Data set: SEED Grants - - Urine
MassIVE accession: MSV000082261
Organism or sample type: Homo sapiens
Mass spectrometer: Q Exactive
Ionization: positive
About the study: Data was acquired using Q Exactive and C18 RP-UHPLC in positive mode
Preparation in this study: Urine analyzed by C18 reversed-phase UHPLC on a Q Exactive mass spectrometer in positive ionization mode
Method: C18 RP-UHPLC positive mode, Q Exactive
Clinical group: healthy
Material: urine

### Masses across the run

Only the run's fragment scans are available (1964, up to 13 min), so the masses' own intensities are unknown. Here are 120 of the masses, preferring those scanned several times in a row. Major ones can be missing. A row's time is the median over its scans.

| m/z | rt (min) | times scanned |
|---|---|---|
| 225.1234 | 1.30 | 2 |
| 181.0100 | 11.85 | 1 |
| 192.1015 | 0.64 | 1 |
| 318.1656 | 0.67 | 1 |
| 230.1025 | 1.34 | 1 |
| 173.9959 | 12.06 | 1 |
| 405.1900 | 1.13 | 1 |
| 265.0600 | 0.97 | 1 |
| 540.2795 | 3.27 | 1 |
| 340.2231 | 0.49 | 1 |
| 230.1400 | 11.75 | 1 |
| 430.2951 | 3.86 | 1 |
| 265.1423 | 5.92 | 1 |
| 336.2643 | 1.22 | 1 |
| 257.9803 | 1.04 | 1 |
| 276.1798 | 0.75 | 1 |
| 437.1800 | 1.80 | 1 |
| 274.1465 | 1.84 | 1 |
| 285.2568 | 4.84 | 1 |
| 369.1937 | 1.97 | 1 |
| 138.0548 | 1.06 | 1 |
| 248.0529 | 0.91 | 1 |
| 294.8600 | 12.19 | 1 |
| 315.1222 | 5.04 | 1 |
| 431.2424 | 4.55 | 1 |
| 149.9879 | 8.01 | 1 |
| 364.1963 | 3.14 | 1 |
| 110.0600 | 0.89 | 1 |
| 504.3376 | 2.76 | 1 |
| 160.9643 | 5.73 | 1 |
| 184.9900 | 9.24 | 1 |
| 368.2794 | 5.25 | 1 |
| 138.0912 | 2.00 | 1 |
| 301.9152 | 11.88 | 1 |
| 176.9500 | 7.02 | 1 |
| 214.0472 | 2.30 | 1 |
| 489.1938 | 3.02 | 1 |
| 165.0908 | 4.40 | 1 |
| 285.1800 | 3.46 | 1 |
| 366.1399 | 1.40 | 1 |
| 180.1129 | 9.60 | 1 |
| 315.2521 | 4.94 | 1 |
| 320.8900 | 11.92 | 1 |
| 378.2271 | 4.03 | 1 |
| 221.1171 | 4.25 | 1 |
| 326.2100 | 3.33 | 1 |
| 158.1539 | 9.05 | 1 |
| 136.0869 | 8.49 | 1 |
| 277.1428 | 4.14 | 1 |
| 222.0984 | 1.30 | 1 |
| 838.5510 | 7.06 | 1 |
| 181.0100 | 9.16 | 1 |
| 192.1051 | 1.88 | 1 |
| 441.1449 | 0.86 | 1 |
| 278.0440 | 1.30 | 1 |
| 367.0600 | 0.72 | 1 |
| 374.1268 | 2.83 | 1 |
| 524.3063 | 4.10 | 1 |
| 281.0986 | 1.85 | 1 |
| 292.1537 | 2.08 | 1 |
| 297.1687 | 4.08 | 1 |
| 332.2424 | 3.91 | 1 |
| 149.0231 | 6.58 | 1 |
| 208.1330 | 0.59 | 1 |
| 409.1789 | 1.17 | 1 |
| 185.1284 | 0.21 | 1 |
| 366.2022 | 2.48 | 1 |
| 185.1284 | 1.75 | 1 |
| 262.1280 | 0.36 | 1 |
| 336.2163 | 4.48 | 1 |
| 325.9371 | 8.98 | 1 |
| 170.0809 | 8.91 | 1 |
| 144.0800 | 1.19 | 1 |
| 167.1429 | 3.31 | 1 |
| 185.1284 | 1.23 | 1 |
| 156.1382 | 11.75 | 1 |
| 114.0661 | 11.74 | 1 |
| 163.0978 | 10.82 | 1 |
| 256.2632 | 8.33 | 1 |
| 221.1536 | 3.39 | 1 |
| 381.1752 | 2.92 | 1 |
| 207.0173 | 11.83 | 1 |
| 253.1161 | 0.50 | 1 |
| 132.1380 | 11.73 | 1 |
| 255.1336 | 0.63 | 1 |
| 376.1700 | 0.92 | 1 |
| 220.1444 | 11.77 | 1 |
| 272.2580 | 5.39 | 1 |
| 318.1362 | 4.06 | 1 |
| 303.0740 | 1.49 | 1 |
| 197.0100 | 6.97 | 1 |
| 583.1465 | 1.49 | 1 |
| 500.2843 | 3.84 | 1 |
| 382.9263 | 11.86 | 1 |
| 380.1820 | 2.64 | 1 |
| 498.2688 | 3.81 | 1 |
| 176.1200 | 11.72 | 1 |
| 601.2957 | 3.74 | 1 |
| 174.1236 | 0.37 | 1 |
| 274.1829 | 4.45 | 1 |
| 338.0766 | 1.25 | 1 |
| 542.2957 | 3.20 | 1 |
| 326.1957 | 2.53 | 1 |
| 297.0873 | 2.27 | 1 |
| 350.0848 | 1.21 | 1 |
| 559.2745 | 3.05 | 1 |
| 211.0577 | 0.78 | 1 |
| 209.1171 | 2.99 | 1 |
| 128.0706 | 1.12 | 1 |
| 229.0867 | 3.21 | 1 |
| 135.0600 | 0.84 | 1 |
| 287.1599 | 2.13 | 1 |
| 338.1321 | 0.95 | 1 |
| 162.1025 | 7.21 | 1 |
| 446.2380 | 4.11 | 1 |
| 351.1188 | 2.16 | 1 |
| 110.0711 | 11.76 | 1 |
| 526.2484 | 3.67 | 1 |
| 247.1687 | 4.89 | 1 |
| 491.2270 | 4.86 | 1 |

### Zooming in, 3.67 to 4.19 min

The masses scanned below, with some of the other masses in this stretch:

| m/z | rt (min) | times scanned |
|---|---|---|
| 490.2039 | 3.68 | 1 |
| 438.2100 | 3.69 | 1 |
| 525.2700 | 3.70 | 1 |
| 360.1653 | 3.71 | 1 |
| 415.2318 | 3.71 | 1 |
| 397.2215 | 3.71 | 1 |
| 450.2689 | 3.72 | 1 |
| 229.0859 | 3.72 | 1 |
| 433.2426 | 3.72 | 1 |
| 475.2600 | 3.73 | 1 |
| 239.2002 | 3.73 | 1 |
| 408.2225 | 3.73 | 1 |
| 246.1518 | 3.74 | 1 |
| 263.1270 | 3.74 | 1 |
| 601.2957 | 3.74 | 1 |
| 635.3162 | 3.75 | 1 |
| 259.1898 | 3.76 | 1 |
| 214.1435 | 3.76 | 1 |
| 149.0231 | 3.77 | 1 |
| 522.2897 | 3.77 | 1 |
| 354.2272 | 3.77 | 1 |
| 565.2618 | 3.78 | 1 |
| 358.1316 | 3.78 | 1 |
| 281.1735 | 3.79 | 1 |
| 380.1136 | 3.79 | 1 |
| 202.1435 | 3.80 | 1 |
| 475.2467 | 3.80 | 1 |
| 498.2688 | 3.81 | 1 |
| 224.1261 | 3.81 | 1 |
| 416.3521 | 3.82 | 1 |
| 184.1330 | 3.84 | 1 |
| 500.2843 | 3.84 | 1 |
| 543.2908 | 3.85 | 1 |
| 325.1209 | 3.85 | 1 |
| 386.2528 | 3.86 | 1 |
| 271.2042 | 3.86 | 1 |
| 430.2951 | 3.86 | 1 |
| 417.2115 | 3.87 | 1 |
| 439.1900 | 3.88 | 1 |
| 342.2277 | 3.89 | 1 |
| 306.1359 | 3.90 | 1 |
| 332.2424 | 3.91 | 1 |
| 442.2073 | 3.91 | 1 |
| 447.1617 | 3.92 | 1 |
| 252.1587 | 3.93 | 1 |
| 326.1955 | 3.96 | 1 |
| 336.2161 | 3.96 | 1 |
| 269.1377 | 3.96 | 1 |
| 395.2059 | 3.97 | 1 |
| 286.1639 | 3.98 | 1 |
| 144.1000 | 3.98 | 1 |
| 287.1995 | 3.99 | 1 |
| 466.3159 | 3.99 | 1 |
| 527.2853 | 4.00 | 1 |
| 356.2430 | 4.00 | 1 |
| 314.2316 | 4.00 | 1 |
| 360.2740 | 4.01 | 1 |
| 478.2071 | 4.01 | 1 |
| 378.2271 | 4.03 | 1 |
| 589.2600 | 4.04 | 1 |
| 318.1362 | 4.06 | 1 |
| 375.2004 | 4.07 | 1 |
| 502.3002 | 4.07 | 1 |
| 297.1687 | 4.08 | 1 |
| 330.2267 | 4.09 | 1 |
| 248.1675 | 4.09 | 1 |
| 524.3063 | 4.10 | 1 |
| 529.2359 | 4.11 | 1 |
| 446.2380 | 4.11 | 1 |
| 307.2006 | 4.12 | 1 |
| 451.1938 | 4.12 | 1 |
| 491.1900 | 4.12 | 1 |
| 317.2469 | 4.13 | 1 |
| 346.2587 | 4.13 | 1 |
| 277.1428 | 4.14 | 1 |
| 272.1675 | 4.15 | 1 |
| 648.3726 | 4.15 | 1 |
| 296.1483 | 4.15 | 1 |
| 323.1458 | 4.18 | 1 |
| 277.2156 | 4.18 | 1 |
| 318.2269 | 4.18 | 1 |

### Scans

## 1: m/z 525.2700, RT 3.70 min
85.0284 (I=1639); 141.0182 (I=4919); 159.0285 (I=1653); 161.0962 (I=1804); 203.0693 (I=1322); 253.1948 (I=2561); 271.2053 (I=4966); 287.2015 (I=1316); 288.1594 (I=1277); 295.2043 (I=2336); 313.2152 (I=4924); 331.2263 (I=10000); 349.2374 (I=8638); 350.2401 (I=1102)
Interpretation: [M+H]+ of C27H40O10; a weak lead is CC12CC(=O)C3C(CCC4CC(O)CCC43C)C1CCC2C(=O)COC1OC(C(=O)O)C(O)C(O)C1O or something close to it. Confidence 0.51. Class: Steroids and steroid derivatives.
Assigned peaks: 85.0284: C4H5O2+; 141.0182: C6H5O4+; 159.0285: C6H7O5+; 161.0962: C11H13O+; 203.0693: C12H11O3+; 253.1948: C19H25+; 271.2053: C19H27O+; 287.2015: C19H27O2+; 295.2043: C21H27O+; 313.2152: C21H29O2+; 331.2263: C21H31O3+ (loss of C6H10O7); 349.2374: C21H33O4+ (loss of C6H8O6)
Structure candidates for C27H40O10 [M+H]+, most likely first: CC12CC(=O)C3C(CCC4CC(O)CCC43C)C1CCC2C(=O)COC1OC(C(=O)O)C(O)C(O)C1O 28%; none of these 72%

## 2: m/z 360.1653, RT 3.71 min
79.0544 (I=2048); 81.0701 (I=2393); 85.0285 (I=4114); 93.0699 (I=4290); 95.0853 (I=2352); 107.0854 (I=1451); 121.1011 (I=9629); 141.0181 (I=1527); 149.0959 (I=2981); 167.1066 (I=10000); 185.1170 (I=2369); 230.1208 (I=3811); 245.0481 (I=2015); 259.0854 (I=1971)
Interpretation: C16H26NO8+; most likely C16H22O8 as [M+NH4]+. No structure assigned. Confidence 0.97.
Assigned peaks: 79.0544: C6H7+; 81.0701: C6H9+; 85.0285: C4H5O2+; 93.0699: C7H9+; 95.0853: C7H11+; 107.0854: C8H11+; 121.1011: C9H13+; 141.0181: C6H5O4+; 149.0959: C10H13O+; 167.1066: C10H15O2+ (loss of C6H11NO6); 185.1170: C10H17O3+ (loss of C6H9NO5)

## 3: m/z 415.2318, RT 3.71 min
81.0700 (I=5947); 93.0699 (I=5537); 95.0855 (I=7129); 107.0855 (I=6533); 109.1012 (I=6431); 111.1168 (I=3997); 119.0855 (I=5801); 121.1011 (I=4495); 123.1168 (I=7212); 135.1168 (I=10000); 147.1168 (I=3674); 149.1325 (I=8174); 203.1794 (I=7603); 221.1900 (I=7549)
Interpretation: Composition C21H35O8+; not identified further. Confidence 0.99.
Assigned peaks: 81.0700: C6H9+; 93.0699: C7H9+; 95.0855: C7H11+; 107.0855: C8H11+; 109.1012: C8H13+; 111.1168: C8H15+; 119.0855: C9H11+; 121.1011: C9H13+; 123.1168: C9H15+; 135.1168: C10H15+; 147.1168: C11H15+; 149.1325: C11H17+; 203.1794: C15H23+; 221.1900: C15H25O+ (loss of C6H10O7)

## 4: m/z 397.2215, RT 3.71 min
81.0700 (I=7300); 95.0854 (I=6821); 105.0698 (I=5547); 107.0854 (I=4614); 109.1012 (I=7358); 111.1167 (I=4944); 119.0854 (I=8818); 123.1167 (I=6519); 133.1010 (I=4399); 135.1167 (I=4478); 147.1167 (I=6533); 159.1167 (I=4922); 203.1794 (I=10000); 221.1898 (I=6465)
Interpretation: Composition C21H33O7+; not identified further. Confidence 1.00.
Assigned peaks: 81.0700: C6H9+; 95.0854: C7H11+; 105.0698: C8H9+; 107.0854: C8H11+; 109.1012: C8H13+; 111.1167: C8H15+; 119.0854: C9H11+; 123.1167: C9H15+; 133.1010: C10H13+; 135.1167: C10H15+; 147.1167: C11H15+; 159.1167: C12H15+; 203.1794: C15H23+ (loss of C6H10O7); 221.1898: C15H25O+ (loss of C6H8O6)

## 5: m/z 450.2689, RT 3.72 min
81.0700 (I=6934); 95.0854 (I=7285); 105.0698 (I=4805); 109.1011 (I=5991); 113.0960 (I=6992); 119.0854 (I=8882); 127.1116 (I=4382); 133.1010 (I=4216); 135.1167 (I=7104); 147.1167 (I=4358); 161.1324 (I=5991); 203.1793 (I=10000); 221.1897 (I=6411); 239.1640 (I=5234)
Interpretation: C21H40NO9+; most likely C21H36O9 as [M+NH4]+. No structure assigned. Confidence 0.79.
Assigned peaks: 81.0700: C6H9+; 95.0854: C7H11+; 105.0698: C8H9+; 109.1011: C8H13+; 113.0960: C7H13O+; 119.0854: C9H11+; 127.1116: C8H15O+; 133.1010: C10H13+; 135.1167: C10H15+; 147.1167: C11H15+; 161.1324: C12H17+; 203.1793: C15H23+; 221.1897: C15H25O+; 239.1640: C14H23O3+

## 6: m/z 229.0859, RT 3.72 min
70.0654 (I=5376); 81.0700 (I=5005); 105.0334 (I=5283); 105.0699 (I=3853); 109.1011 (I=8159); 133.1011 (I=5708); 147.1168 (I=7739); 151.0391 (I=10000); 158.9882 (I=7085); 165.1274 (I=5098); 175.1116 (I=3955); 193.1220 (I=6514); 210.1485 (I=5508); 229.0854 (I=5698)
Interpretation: Precursor loses C6H6 to 151.0391. Fragments with one fitting formula: 105.0699 C8H9+, 81.0700 C6H9+, 70.0654 C4H8N+. Often a marker: 70.0654 (proline immonium); isomers are possible.

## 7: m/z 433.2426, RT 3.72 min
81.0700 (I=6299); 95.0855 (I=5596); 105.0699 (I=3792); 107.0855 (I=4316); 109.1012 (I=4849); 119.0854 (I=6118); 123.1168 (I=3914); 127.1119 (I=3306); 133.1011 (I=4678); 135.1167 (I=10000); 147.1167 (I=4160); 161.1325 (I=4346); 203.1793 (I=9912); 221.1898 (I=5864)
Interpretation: Comes out with scan 5, and together they fit one molecule, C21H36O9, as [M+NH4]+ there and [M+H]+ here. That would make the ion C21H37O9+.
Assigned peaks: 81.0700: C6H9+; 95.0855: C7H11+; 105.0699: C8H9+; 107.0855: C8H11+; 109.1012: C8H13+; 119.0854: C9H11+; 123.1168: C9H15+; 127.1119: C8H15O+; 133.1011: C10H13+; 135.1167: C10H15+; 147.1167: C11H15+; 161.1325: C12H17+; 203.1793: C15H23+; 221.1898: C15H25O+

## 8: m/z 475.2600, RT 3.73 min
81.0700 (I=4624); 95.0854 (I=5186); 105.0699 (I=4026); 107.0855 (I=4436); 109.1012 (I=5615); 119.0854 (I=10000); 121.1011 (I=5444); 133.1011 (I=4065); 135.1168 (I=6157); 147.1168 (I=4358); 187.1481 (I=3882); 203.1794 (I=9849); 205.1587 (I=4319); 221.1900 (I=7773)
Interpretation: Fragments with one fitting formula: 147.1168 C11H15+, 135.1168 C10H15+, 133.1011 C10H13+, 121.1011 C9H13+, 119.0854 C9H11+, 109.1012 C8H13+, 107.0855 C8H11+, 105.0699 C8H9+, 95.0854 C7H11+, 81.0700 C6H9+.

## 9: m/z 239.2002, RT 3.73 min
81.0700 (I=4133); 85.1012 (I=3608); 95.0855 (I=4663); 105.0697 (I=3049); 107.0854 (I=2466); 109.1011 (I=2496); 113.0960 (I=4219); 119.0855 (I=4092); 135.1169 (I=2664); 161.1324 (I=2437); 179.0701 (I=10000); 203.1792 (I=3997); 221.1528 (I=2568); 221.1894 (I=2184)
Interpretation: C15H27O2+; most likely C15H26O2 as [M+H]+. No structure assigned. Confidence 0.77.
Assigned peaks: 81.0700: C6H9+ (loss of C9H18O2); 85.1012: C6H13+ (loss of C9H14O2); 95.0855: C7H11+ (loss of C8H16O2); 105.0697: C8H9+; 107.0854: C8H11+ (loss of C7H16O2); 109.1011: C8H13+ (loss of C7H14O2); 113.0960: C7H13O+ (loss of C8H14O); 119.0855: C9H11+; 135.1169: C10H15+ (loss of C5H12O2); 161.1324: C12H17+; 203.1792: C15H23+ (loss of 2 H2O); 221.1894: C15H25O+ (loss of H2O)

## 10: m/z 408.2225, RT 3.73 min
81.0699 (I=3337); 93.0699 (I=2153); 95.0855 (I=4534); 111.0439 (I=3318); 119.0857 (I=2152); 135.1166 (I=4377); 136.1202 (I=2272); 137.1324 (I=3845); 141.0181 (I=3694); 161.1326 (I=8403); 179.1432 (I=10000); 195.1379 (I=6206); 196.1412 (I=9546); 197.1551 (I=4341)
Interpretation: C18H34NO9+; most likely C18H30O9 as [M+NH4]+. No structure assigned. This scan alone may not settle the call. Confidence 0.91.
Assigned peaks: 81.0699: C6H9+; 93.0699: C7H9+; 95.0855: C7H11+; 111.0439: C6H7O2+; 119.0857: C9H11+; 135.1166: C10H15+; 137.1324: C10H17+; 141.0181: C6H5O4+; 161.1326: C12H17+; 179.1432: C12H19O+; 195.1379: C12H19O2+

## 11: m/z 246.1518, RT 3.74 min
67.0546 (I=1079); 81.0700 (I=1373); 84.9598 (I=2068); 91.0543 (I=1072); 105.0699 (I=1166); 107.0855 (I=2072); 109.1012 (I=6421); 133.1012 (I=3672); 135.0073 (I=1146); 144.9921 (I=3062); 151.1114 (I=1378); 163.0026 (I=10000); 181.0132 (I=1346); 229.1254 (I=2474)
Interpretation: C12H24NO2S+; most likely C12H20O2S as [M+NH4]+. No structure assigned. Confidence 0.77.
Assigned peaks: 67.0546: C5H7+ (loss of C7H17NO2S); 81.0700: C6H9+ (loss of C6H15NO2S); 91.0543: C7H7+; 105.0699: C8H9+; 107.0855: C8H11+; 109.1012: C8H13+ (loss of C4H11NO2S); 133.1012: C10H13+; 151.1114: C10H15O+; 229.1254: C12H21O2S+ (loss of NH3)

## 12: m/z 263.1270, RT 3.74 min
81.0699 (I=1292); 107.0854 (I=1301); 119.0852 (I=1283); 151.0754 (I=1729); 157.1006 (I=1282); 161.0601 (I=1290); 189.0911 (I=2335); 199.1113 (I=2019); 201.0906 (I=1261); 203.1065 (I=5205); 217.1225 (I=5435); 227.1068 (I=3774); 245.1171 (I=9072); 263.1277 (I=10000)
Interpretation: Composition C15H19O4+; not identified further. Confidence 1.00.
Assigned peaks: 81.0699: C6H9+ (loss of C9H10O4); 107.0854: C8H11+ (loss of C7H8O4); 119.0852: C9H11+ (loss of C6H8O4); 151.0754: C9H11O2+ (loss of C6H8O2); 157.1006: C12H13+ (loss of C3H6O4); 161.0601: C10H9O2+ (loss of C5H10O2); 189.0911: C12H13O2+ (loss of C3H6O2); 199.1113: C14H15O+ (loss of CH2O2 + H2O); 201.0906: C13H13O2+ (loss of C2H6O2); 203.1065: C13H15O2+ (loss of C2H4O2); 217.1225: C14H17O2+ (loss of CH2O2); 227.1068: C15H15O2+ (loss of 2 H2O); 245.1171: C15H17O3+ (loss of H2O); 263.1277: precursor

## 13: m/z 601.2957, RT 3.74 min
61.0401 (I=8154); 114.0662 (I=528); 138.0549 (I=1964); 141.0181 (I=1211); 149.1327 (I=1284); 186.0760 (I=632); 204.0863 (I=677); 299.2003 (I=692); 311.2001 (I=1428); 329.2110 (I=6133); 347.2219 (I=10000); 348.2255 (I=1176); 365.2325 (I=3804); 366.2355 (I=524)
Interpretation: Formula candidates: C28H45N2O12+, score 0.45. Fragments with one fitting formula: 149.1327 C11H17+, 138.0549 C7H8NO2+, 114.0662 C4H8N3O+.

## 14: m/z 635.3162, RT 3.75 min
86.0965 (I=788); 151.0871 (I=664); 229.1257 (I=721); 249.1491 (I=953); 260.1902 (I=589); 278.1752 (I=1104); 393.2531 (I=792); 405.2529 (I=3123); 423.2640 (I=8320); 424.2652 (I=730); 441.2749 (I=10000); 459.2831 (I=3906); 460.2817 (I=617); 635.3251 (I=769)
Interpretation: Formula candidates: C32H47N2O11+, score 0.08. Precursor loses C6H8O6 to 459.2831. Fragments with one fitting formula: 151.0871 C8H11N2O+, 86.0965 C5H12N+.

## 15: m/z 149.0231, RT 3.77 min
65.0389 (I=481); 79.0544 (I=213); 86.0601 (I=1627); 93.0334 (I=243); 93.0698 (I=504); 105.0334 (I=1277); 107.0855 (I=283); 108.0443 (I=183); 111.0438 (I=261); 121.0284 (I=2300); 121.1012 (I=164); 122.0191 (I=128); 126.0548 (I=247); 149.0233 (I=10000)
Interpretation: Composition C8H5O3+; not identified further. This scan alone may not settle the call. Confidence 0.98.
Assigned peaks: 65.0389: C5H5+ (loss of C3O3); 93.0334: C6H5O+ (loss of C2O2); 105.0334: C7H5O+ (loss of CO2); 121.0284: C7H5O2+ (loss of CO); 149.0233: precursor

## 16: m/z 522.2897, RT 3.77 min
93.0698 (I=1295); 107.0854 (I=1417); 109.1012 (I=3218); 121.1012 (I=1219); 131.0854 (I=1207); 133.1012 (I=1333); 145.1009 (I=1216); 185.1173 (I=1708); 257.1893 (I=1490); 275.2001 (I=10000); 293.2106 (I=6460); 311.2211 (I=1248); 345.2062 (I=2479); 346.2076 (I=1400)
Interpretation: C24H44NO11+; most likely C24H40O11 as [M+NH4]+. No structure assigned. Confidence 0.97. Class: Fatty Acyls.
Assigned peaks: 93.0698: C7H9+; 107.0854: C8H11+; 109.1012: C8H13+; 121.1012: C9H13+; 131.0854: C10H11+; 133.1012: C10H13+; 145.1009: C11H13+; 185.1173: C10H17O3+; 257.1893: C18H25O+; 275.2001: C18H27O2+; 293.2106: C18H29O3+; 311.2211: C18H31O4+; 345.2062: C21H29O4+

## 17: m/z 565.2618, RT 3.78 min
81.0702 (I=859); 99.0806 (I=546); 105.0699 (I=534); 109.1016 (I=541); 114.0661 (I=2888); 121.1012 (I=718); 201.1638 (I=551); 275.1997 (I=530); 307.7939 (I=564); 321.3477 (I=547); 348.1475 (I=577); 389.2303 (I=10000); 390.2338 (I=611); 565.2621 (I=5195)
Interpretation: Tentative composition C27H42NaO11+. Confidence 0.59.
Assigned peaks: 81.0702: C6H9+; 99.0806: C6H11O+; 105.0699: C8H9+; 109.1016: C8H13+; 121.1012: C9H13+; 201.1638: C15H21+; 275.1997: C18H27O2+; 389.2303: C21H34NaO5+ (loss of C6H8O6); 565.2621: precursor
Structure candidates for C27H42O11 [M+Na]+, most likely first: CC12CCC(O)CC1CCC1C2C(O)CC2(C)C1CCC2(O)C(=O)COC1OC(C(=O)O)C(O)C(O)C1O 34%; none of these 66%

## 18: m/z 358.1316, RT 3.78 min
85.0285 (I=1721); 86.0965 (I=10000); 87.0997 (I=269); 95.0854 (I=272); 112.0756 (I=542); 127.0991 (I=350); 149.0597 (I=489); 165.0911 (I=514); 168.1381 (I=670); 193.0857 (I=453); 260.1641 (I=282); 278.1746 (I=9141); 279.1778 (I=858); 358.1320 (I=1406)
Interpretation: [M+H]+ of C16H23NO6S; a weak lead is Desmethyltetrahydropiperine sulfate, O=C(CCCCc1ccc(O)c(OS(=O)(=O)O)c1)N1CCCCC1 or something close to it. Confidence 0.51.
Assigned peaks: 85.0285: C4H5O2+; 86.0965: C5H12N+; 112.0756: C6H10NO+; 149.0597: C9H9O2+; 165.0911: C10H13O2+ (loss of C6H11NO4S); 168.1381: C10H18NO+ (loss of C6H6O5S); 193.0857: C11H13O3+ (loss of C5H11NO3S); 278.1746: C16H24NO3+ (loss of SO3); 358.1320: precursor
Structure candidates for C16H23NO6S [M+H]+, most likely first: Desmethyltetrahydropiperine sulfate, O=C(CCCCc1ccc(O)c(OS(=O)(=O)O)c1)N1CCCCC1 42%; O=C(CCCCc1ccc(OS(=O)(=O)O)c(O)c1)N1CCCCC1 (in silico) 4%; none of these 54%

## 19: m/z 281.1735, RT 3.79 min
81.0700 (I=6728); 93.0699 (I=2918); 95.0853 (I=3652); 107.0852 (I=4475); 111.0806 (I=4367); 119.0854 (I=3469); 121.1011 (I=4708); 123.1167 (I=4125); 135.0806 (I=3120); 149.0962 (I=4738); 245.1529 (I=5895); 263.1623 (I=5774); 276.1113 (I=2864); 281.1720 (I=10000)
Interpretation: Composition C16H25O4+; not identified further. Confidence 1.00.
Assigned peaks: 81.0700: C6H9+; 93.0699: C7H9+ (loss of C9H16O4); 95.0853: C7H11+ (loss of C9H14O4); 107.0852: C8H11+ (loss of C8H14O4); 111.0806: C7H11O+ (loss of C9H14O3); 119.0854: C9H11+ (loss of C7H14O4); 121.1011: C9H13+ (loss of C7H12O4); 123.1167: C9H15+ (loss of C7H10O4); 135.0806: C9H11O+ (loss of C7H14O3); 149.0962: C10H13O+ (loss of C6H12O3); 245.1529: C16H21O2+ (loss of 2 H2O); 281.1720: precursor
Structure candidates for C16H24O4 [M+H]+, most likely first: CC1CCCC=CC2CC(O)CC2C(O)C=CC(=O)O1 18%; none of these 82%

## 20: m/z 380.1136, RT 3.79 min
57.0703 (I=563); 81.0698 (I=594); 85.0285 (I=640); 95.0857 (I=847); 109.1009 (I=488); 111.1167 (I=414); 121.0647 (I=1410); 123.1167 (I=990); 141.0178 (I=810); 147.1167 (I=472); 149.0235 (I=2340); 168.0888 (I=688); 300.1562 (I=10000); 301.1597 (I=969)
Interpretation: Elutes with scan 18, and together they fit one molecule, C16H23NO6S, as [M+H]+ there and [M+Na]+ here. The ion is then C16H23NNaO6S+.
Assigned peaks: 57.0703: C4H9+; 81.0698: C6H9+; 85.0285: C4H5O2+; 95.0857: C7H11+; 109.1009: C8H13+; 111.1167: C8H15+; 121.0647: C8H9O+; 123.1167: C9H15+; 141.0178: C6H5O4+; 147.1167: C11H15+; 149.0235: C8H5O3+; 300.1562: C16H23NNaO3+ (loss of SO3)

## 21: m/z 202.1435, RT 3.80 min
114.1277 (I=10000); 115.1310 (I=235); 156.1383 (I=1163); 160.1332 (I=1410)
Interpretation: Likely N-Acetylaminooctanoic acid, CCCCCCC(NC(C)=O)C(=O)O (C10H19NO3, [M+H]+). Confidence 0.73. Class: Carboxylic acids and derivatives.
Assigned peaks: 114.1277: C7H16N+ (loss of C3H4O3); 156.1383: C9H18NO+ (loss of CH2O2); 160.1332: C8H18NO2+ (loss of C2H2O)
Structure candidates for C10H19NO3 [M+H]+, most likely first: N-Acetylaminooctanoic acid, CCCCCCC(NC(C)=O)C(=O)O 73%; none of these 27%

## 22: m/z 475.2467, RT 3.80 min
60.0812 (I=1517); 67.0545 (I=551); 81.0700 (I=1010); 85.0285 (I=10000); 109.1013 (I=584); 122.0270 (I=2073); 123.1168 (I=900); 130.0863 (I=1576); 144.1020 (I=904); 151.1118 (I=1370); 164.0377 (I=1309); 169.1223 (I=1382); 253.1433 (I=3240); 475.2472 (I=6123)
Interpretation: C22H39N2O7S+; most likely C22H38N2O7S as [M+H]+. No structure assigned. Confidence 0.79.
Assigned peaks: 60.0812: C3H10N+; 67.0545: C5H7+; 81.0700: C6H9+; 85.0285: C4H5O2+; 109.1013: C8H13+; 122.0270: C3H8NO2S+; 123.1168: C9H15+; 130.0863: C6H12NO2+; 144.1020: C7H14NO2+; 151.1118: C10H15O+; 164.0377: C5H10NO3S+; 169.1223: C10H17O2+; 253.1433: C14H21O4+; 475.2472: precursor
Structure candidates for C22H38N2O7S [M+H]+, most likely first: CCCCCC=CC(CC(=O)OC(CC(=O)[O-])C[N+](C)(C)C)SCC(NC(C)=O)C(=O)O (in silico) 15%; none of these 85%

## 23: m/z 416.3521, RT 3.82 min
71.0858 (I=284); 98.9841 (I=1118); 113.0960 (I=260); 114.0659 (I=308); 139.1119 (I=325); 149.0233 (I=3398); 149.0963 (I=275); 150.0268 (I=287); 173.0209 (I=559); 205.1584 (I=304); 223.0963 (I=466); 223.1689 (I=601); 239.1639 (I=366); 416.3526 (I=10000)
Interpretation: Fragments with one fitting formula: 149.0963 C10H13O+, 139.1119 C9H15O+, 114.0659 C4H8N3O+, 113.0960 C7H13O+, 71.0858 C5H11+.

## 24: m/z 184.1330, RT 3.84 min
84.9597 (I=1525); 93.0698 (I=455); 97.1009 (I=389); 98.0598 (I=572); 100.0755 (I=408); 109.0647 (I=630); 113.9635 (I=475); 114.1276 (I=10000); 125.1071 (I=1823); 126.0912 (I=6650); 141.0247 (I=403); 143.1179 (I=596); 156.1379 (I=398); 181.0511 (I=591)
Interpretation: Composition C10H18NO2+; not identified further. Confidence 0.99.
Assigned peaks: 93.0698: C7H9+ (loss of C3H9NO2); 98.0598: C5H8NO+ (loss of C5H10O); 100.0755: C5H10NO+ (loss of C5H8O); 109.0647: C7H9O+ (loss of C3H9NO); 114.1276: C7H16N+ (loss of C3H2O2); 126.0912: C7H12NO+ (loss of C3H6O)
Structure candidates for C10H19NO3 [M+H-H2O]+, most likely first: N-Acetylaminooctanoic acid, CCCCCCC(NC(C)=O)C(=O)O 29%; none of these 71%

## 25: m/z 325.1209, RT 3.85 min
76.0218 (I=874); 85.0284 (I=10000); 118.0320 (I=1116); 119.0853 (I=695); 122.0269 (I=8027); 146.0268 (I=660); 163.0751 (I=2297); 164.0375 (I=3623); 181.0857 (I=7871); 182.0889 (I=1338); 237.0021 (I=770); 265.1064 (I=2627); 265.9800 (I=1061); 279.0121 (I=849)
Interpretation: Tentative composition C15H21N2O4S+. This spectrum alone may not be enough to confirm it. Confidence 0.57.
Assigned peaks: 76.0218: C2H6NS+; 85.0284: C4H5O2+; 118.0320: C4H8NOS+; 119.0853: C9H11+; 122.0269: C3H8NO2S+; 146.0268: C5H8NO2S+ (loss of C10H13NO2); 163.0751: C10H11O2+ (loss of C5H10N2O2S); 164.0375: C5H10NO3S+ (loss of C10H11NO); 181.0857: C10H13O3+ (loss of C5H8N2OS)

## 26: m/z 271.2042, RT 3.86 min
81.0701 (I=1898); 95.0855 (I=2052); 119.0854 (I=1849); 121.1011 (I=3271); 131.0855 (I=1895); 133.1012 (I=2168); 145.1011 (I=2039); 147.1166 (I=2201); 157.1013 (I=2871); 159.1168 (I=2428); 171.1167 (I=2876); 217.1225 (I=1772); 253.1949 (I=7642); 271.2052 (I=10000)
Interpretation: Composition C19H27O+; not identified further. Confidence 1.00. Class: Steroids and steroid derivatives.
Assigned peaks: 81.0701: C6H9+ (loss of C13H18O); 95.0855: C7H11+ (loss of C12H16O); 119.0854: C9H11+ (loss of C10H16O); 121.1011: C9H13+ (loss of C10H14O); 131.0855: C10H11+ (loss of C9H16O); 133.1012: C10H13+ (loss of C9H14O); 145.1011: C11H13+ (loss of C8H14O); 147.1166: C11H15+ (loss of C8H12O); 157.1013: C12H13+ (loss of C7H14O); 159.1168: C12H15+ (loss of C7H12O); 171.1167: C13H15+ (loss of C6H12O); 253.1949: C19H25+ (loss of H2O); 271.2052: precursor

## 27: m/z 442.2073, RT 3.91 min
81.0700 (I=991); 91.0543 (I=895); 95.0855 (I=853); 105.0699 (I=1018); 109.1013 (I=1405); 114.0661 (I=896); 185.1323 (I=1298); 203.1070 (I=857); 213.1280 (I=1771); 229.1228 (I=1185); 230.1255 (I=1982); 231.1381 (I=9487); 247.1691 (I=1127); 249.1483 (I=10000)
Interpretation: C21H32NO9+; most likely C21H28O9 as [M+NH4]+. No structure assigned. Confidence 0.96.
Assigned peaks: 81.0700: C6H9+; 91.0543: C7H7+; 95.0855: C7H11+; 105.0699: C8H9+; 109.1013: C8H13+; 185.1323: C14H17+; 203.1070: C13H15O2+; 213.1280: C15H17O+; 229.1228: C15H17O2+; 231.1381: C15H19O2+; 247.1691: C16H23O2+ (loss of C5H9NO7); 249.1483: C15H21O3+ (loss of C6H11NO6)

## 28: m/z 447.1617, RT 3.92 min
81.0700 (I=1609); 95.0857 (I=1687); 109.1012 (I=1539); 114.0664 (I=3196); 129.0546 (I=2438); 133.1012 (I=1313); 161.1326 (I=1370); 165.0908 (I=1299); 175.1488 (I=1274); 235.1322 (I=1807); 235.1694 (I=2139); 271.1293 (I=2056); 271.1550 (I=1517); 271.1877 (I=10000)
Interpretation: Comes out with scan 27, and together they fit one molecule, C21H28O9, as [M+NH4]+ there and [M+Na]+ here. So this ion is probably C21H28NaO9+.
Assigned peaks: 81.0700: C6H9+; 95.0857: C7H11+; 109.1012: C8H13+; 129.0546: C6H9O3+; 133.1012: C10H13+; 161.1326: C12H17+; 165.0908: C10H13O2+; 175.1488: C13H19+; 235.1322: C14H19O3+; 235.1694: C15H23O2+; 271.1293: C15H20NaO3+ (loss of C6H8O6); 271.1550: C14H23O5+ (loss of C7H5NaO4)

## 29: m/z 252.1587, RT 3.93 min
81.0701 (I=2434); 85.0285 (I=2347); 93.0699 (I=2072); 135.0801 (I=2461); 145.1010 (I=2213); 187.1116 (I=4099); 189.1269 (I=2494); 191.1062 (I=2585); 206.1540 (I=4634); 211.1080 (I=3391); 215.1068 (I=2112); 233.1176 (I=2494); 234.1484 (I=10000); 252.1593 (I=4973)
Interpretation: Composition C14H22NO3+; not identified further. Confidence 0.99.
Assigned peaks: 81.0701: C6H9+ (loss of C8H13NO3); 85.0285: C4H5O2+ (loss of C10H17NO); 93.0699: C7H9+ (loss of C7H13NO3); 135.0801: C9H11O+ (loss of C5H11NO2); 145.1010: C11H13+ (loss of C3H9NO3); 187.1116: C13H15O+; 189.1269: C13H17O+ (loss of CH5NO2); 191.1062: C12H15O2+ (loss of C2H7NO); 206.1540: C13H20NO+ (loss of CH2O2); 234.1484: C14H20NO2+ (loss of H2O); 252.1593: precursor

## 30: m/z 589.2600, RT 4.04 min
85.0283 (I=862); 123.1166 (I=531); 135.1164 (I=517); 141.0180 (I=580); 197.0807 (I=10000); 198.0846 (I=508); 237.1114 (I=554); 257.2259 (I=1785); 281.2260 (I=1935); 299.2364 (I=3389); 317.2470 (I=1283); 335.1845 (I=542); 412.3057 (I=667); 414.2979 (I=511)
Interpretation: Fragments with one fitting formula: 135.1164 C10H15+, 123.1166 C9H15+, 85.0283 C4H5O2+.

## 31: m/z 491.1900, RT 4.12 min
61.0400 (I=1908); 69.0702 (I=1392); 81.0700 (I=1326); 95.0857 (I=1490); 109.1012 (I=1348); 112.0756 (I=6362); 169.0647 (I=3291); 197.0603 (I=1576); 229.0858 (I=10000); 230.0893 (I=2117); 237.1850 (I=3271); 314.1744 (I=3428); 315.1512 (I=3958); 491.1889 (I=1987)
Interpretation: Fragments with one fitting formula: 112.0756 C6H10NO+, 109.1012 C8H13+, 95.0857 C7H11+, 81.0700 C6H9+, 69.0702 C5H9+.

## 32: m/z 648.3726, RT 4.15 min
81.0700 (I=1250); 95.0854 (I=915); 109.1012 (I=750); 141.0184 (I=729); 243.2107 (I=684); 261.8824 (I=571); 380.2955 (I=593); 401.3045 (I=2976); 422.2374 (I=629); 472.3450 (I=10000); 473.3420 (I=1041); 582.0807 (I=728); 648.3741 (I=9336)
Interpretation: Fragments with one fitting formula: 141.0184 C6H5O4+, 109.1012 C8H13+, 95.0854 C7H11+, 81.0700 C6H9+.

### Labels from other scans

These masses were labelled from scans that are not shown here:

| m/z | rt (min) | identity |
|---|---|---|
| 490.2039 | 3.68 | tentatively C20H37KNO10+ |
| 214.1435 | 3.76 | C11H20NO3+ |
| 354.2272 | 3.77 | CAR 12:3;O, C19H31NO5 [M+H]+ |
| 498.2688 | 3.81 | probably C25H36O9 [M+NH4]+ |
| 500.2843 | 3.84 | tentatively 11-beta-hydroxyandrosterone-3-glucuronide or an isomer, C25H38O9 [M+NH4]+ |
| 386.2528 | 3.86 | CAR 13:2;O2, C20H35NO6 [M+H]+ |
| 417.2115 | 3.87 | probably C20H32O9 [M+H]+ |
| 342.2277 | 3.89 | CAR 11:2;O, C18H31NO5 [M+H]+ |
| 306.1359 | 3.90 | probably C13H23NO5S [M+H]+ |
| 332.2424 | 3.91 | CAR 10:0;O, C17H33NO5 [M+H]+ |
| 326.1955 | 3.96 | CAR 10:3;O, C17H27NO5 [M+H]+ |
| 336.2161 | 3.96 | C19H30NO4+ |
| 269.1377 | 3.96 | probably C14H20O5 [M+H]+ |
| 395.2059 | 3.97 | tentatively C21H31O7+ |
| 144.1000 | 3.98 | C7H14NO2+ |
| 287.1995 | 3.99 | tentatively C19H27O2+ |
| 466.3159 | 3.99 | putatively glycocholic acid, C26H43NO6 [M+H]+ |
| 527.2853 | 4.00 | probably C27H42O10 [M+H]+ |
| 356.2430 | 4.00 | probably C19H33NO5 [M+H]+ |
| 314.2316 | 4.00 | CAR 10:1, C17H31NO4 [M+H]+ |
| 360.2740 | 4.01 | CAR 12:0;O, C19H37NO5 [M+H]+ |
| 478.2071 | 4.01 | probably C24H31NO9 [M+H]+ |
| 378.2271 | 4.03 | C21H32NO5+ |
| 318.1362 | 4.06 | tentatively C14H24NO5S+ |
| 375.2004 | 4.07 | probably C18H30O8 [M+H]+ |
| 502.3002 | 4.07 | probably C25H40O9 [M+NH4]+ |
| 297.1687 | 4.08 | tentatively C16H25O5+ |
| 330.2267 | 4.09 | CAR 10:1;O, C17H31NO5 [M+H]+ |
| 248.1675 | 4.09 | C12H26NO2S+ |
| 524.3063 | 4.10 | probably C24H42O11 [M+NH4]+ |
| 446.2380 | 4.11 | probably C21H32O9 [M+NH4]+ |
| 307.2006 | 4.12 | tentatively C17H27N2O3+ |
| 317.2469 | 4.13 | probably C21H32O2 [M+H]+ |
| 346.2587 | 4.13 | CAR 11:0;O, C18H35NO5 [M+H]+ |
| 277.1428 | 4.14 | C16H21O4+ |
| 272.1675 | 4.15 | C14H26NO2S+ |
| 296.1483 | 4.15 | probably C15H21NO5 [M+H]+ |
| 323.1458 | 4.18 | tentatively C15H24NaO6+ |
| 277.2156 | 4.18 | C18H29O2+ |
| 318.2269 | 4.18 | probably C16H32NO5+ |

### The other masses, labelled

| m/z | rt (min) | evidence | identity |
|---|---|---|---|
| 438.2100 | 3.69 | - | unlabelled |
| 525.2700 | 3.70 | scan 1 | tentatively CC12CC(=O)C3C(CCC4CC(O)CCC43C)C1CCC2C(=O)COC1OC(C(=O)O)C(O)C(O)C1O or an isomer, C27H40O10 [M+H]+ |
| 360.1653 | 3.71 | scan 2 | probably C16H22O8 [M+NH4]+ |
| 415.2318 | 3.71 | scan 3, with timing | probably [M+H-H2O]+ of the molecule that gives 433.2426 (C21H36O9) |
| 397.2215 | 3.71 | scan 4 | C21H33O7+ |
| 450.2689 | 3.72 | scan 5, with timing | probably [M+NH4]+ of the molecule that gives 433.2426 (C21H36O9) |
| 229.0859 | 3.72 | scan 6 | unlabelled |
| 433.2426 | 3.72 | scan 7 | probably C21H36O9 [M+H]+ |
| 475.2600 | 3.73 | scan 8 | unlabelled |
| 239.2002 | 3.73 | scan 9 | probably C15H26O2 [M+H]+ |
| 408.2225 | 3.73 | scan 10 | probably C18H30O9 [M+NH4]+ |
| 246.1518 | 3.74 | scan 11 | probably C12H20O2S [M+NH4]+ |
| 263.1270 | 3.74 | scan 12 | C15H19O4+ |
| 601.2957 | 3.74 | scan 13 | unlabelled |
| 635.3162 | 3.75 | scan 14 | unlabelled |
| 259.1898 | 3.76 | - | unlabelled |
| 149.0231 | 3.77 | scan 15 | probably C8H5O3+ |
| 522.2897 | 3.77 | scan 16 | probably C24H40O11 [M+NH4]+ |
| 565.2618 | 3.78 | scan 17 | tentatively C27H42NaO11+ |
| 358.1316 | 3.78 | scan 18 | tentatively Desmethyltetrahydropiperine sulfate or an isomer, C16H23NO6S [M+H]+ |
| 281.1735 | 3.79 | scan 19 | C16H25O4+ |
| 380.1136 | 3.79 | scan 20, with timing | probably [M+Na]+ of the molecule that gives 358.1316 (tentatively Desmethyltetrahydropiperine sulfate or an isomer) |
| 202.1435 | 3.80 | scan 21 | likely N-Acetylaminooctanoic acid, C10H19NO3 [M+H]+ |
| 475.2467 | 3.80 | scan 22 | probably C22H38N2O7S [M+H]+ |
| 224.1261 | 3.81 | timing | probably [M+Na]+ of the molecule that gives 202.1435 (likely N-Acetylaminooctanoic acid) |
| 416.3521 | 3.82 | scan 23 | unlabelled |
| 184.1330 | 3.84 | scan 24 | C10H18NO2+ |
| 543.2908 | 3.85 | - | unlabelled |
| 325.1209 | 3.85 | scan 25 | tentatively C15H21N2O4S+ |
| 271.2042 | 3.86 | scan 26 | C19H27O+ |
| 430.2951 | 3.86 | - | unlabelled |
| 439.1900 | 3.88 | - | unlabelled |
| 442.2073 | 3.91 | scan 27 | probably C21H28O9 [M+NH4]+ |
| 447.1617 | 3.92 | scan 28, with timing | probably [M+Na]+ of the molecule that gives 442.2073 (C21H28O9) |
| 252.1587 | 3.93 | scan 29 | C14H22NO3+ |
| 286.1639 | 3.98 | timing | probably [M+NH4]+ of the molecule that gives 269.1377 (C14H20O5) |
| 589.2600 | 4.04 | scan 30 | unlabelled |
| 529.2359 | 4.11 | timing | probably [M+2Na-H]+ of the molecule that gives 502.3002 (C25H40O9) |
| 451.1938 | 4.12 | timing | probably [M+Na]+ of the molecule that gives 446.2380 (C21H32O9) |
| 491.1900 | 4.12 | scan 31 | unlabelled |
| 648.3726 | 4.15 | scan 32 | unlabelled |

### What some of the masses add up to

- At 3.72 min, 3 masses probably come from one molecule, C21H36O9: 433.2426 [M+H]+, 450.2689 [M+NH4]+ and 415.2318 [M+H-H2O]+.
- At 3.78 min, 2 masses probably come from one molecule, tentatively Desmethyltetrahydropiperine sulfate or an isomer (C16H23NO6S): 358.1316 [M+H]+ and 380.1136 [M+Na]+.
- At 3.80 min, 2 masses probably come from one molecule, likely N-Acetylaminooctanoic acid (C10H19NO3): 202.1435 [M+H]+ and 224.1261 [M+Na]+.
- At 3.91 min, 2 masses probably come from one molecule, C21H28O9: 442.2073 [M+NH4]+ and 447.1617 [M+Na]+.
- At 3.96 min, 2 masses probably come from one molecule, C14H20O5: 269.1377 [M+H]+ and 286.1639 [M+NH4]+.
- At 4.07 min, 2 masses probably come from one molecule, C25H40O9: 502.3002 [M+NH4]+ and 529.2359 [M+2Na-H]+.
- At 4.11 min, 2 masses probably come from one molecule, C21H32O9: 446.2380 [M+NH4]+ and 451.1938 [M+Na]+.